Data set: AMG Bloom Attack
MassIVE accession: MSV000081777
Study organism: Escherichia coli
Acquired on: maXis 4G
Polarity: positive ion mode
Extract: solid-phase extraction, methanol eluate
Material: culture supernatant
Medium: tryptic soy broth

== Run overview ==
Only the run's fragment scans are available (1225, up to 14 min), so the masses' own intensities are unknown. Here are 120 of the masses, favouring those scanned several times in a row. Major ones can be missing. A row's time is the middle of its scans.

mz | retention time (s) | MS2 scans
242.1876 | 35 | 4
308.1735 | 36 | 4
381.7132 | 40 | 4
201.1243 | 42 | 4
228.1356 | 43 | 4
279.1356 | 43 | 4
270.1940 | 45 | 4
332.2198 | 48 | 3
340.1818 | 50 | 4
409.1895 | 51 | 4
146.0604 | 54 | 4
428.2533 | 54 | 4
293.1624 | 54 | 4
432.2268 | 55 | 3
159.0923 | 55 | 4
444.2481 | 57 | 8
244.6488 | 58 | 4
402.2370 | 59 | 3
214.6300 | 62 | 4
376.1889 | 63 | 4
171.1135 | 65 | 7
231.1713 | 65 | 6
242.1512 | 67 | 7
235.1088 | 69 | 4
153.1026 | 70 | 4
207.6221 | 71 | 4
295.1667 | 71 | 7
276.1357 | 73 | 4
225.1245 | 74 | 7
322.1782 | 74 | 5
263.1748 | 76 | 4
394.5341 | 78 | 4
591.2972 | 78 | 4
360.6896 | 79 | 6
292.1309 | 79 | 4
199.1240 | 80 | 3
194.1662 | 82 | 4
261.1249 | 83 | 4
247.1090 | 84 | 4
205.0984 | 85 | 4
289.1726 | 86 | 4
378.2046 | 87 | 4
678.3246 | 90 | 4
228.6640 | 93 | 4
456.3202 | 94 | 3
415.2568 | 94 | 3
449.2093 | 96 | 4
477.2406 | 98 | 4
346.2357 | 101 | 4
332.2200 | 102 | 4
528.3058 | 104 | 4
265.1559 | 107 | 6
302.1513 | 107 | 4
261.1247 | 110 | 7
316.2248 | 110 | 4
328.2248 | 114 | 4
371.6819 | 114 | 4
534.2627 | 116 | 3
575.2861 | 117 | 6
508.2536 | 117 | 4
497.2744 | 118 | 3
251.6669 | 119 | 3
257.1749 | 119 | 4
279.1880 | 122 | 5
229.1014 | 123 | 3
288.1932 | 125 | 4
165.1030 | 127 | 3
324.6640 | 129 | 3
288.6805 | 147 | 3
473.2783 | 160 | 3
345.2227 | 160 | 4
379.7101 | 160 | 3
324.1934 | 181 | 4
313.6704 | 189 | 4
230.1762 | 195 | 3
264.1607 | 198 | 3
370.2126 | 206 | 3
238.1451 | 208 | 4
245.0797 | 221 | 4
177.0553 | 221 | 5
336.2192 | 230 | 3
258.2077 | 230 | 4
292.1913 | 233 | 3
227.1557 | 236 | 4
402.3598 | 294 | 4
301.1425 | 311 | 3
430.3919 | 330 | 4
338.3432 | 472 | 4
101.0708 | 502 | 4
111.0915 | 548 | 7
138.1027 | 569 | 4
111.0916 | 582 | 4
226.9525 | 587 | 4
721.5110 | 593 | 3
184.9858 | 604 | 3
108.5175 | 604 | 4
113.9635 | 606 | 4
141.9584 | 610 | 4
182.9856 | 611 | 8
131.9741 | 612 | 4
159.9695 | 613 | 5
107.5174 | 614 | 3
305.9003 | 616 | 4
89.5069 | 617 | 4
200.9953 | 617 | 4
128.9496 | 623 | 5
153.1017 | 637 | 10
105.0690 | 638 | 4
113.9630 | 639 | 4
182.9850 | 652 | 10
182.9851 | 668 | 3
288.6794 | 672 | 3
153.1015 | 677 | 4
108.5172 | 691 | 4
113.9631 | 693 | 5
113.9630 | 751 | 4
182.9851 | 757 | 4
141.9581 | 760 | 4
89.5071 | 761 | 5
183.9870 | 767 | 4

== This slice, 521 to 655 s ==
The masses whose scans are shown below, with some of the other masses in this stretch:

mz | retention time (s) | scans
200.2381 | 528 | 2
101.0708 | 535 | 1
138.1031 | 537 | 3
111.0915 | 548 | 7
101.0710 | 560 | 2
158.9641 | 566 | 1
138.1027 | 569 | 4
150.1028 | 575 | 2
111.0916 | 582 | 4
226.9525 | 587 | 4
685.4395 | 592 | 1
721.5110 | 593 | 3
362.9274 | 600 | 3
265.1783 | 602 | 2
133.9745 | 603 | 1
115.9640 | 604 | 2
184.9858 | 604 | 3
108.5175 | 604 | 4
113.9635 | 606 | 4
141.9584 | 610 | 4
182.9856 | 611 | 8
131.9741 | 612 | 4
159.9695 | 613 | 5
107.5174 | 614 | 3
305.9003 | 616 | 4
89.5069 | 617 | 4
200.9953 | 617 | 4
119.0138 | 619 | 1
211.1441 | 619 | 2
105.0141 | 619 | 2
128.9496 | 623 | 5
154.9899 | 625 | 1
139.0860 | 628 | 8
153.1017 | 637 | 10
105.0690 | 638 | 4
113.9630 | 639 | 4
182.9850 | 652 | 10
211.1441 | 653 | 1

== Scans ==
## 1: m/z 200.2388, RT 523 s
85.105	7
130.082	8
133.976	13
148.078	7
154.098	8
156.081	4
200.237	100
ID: Best ion formula, uncertain: C13H30N+. A better scan would help confirm this.

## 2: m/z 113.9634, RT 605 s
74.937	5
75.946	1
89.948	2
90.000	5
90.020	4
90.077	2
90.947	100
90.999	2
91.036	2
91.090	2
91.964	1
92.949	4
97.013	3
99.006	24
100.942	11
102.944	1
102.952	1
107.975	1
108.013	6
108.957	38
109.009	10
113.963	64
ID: Likely inorganic or metal-containing ion. (p = 0.80)

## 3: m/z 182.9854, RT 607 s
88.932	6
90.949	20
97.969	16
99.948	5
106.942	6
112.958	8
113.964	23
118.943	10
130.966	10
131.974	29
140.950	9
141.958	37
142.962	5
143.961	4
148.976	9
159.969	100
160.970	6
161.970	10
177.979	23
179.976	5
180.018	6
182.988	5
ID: Likely inorganic or metal-containing ion. (p = 0.80)

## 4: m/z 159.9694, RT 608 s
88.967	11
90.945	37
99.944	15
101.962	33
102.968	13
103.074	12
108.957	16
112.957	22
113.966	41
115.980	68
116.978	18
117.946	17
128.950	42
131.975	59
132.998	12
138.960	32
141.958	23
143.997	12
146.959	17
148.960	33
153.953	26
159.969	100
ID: Likely inorganic or metal-containing ion. A better scan would help confirm this. (p = 0.78)

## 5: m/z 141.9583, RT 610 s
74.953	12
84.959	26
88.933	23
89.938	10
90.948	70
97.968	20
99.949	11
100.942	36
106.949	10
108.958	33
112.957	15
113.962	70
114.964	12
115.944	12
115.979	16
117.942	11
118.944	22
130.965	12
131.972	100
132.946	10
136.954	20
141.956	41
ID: Likely inorganic or metal-containing ion. (p = 0.80)

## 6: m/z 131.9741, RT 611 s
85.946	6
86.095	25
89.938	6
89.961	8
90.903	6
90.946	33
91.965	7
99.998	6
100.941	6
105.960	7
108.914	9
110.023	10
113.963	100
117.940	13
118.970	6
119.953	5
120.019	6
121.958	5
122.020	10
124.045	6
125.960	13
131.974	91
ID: Likely inorganic or metal-containing ion. (p = 0.80)

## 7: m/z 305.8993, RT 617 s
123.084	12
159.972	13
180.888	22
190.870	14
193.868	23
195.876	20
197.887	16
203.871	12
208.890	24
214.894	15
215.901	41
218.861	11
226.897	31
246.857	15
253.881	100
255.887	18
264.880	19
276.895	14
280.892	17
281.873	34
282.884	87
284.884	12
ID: Likely inorganic or metal-containing ion. A better scan would help confirm this. (p = 0.78)

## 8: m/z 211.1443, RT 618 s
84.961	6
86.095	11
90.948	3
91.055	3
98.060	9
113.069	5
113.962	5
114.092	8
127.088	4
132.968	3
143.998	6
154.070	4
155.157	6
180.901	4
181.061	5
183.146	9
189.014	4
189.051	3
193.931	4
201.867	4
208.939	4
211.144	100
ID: Tentatively Cyclo(proline-leucine), CC(C)CC1NC(=O)C2CCCN2C1=O or a related isomer (C11H18N2O2, [M+H]+).

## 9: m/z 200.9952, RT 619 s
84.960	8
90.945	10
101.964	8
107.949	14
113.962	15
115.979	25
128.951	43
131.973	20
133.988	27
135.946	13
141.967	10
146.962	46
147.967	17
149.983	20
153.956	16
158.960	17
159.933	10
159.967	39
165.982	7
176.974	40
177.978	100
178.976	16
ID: Likely inorganic or metal-containing ion. (p = 0.80)

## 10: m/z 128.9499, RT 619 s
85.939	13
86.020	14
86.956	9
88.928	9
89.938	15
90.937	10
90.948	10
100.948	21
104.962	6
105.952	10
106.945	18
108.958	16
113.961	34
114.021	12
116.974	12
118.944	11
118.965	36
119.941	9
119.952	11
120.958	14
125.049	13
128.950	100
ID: Best ion formula, uncertain: C2H3Cl2O2+. A better scan would help confirm this. Much of the strong signal is not assigned to this ion.

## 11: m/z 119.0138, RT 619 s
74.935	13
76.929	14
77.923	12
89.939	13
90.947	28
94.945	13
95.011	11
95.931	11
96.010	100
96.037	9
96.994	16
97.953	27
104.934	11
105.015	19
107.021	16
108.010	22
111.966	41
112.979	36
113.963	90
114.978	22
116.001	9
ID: Likely inorganic or metal-containing ion. A better scan would help confirm this. (p = 0.68)

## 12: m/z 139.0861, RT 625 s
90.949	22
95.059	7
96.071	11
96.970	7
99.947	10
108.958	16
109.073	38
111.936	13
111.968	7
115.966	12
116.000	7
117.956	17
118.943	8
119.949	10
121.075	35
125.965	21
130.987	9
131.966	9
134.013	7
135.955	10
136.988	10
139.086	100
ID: Composition C7H11N2O+; not identified further. A better scan would help confirm this.

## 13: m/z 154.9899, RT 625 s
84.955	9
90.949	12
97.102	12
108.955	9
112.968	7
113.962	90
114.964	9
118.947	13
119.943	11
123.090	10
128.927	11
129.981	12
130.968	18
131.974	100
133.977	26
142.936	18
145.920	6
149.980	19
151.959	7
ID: Likely inorganic or metal-containing ion. A better scan would help confirm this. (p = 0.76)

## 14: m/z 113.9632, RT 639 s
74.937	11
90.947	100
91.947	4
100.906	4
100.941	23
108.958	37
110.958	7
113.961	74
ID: Likely inorganic or metal-containing ion. (p = 0.80)

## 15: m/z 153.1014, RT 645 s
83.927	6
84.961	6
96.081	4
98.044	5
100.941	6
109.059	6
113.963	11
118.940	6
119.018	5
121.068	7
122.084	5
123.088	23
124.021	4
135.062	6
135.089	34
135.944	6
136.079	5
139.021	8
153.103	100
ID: Composition C8H13N2O+; not identified further. A better scan would help confirm this.

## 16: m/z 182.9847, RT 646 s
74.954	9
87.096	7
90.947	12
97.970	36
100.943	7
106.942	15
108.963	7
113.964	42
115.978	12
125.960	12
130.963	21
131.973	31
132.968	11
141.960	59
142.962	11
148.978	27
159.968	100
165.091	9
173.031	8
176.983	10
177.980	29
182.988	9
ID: Likely inorganic or metal-containing ion. A better scan would help confirm this. (p = 0.78)

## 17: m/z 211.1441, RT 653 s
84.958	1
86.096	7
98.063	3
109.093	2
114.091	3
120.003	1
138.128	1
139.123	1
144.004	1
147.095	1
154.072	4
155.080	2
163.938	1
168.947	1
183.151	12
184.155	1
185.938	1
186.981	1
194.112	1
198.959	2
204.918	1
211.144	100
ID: Tentatively Cyclo(proline-leucine), CC(C)CC1NC(=O)C2CCCN2C1=O or a related isomer (C11H18N2O2, [M+H]+). (p = 0.57).
Peaks:
  86.096 C5H12N+ (loss of C6H7NO2)
  114.091 C6H12NO+ (loss of C5H7NO)
  138.128 C9H16N+ (loss of C2H3NO2)
  139.123 C8H15N2+ (loss of C3H4O2)
  183.151 C10H19N2O+ (loss of CO)
  211.144 precursor

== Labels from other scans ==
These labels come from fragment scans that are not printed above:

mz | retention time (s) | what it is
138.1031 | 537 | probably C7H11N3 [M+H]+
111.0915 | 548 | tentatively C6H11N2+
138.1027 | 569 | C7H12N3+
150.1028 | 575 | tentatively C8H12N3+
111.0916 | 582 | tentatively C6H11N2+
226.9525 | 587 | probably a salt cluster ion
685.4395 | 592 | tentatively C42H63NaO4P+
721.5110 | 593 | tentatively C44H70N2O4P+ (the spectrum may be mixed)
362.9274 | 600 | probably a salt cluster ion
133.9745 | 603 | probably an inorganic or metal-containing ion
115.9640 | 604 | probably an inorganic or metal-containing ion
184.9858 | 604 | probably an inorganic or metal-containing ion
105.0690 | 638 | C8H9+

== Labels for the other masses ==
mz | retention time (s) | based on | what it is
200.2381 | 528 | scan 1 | tentatively C13H30N+
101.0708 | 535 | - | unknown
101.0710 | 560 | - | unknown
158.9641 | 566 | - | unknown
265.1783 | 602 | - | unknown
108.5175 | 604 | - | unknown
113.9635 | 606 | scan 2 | probably an inorganic or metal-containing ion
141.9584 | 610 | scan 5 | probably an inorganic or metal-containing ion
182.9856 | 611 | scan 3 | probably an inorganic or metal-containing ion
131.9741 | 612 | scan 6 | probably an inorganic or metal-containing ion
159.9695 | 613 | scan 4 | probably an inorganic or metal-containing ion
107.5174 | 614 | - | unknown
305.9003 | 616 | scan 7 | probably an inorganic or metal-containing ion
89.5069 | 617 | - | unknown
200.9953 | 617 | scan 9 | probably an inorganic or metal-containing ion
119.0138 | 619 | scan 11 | probably an inorganic or metal-containing ion
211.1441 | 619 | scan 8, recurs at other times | tentatively Cyclo(proline-leucine) or an isomer, C11H18N2O2 [M+H]+ (perhaps background, or a peak's tail)
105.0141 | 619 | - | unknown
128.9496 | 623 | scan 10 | tentatively C2H3Cl2O2+ (the spectrum may be mixed)
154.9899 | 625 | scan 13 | probably an inorganic or metal-containing ion
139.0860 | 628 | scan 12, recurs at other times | probably C7H11N2O+ (perhaps background, or a peak's tail)
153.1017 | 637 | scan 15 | probably C8H13N2O+
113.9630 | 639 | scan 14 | probably an inorganic or metal-containing ion
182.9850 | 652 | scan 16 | probably an inorganic or metal-containing ion
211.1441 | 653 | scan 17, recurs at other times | tentatively Cyclo(proline-leucine) or an isomer, C11H18N2O2 [M+H]+ (perhaps background, or a peak's tail)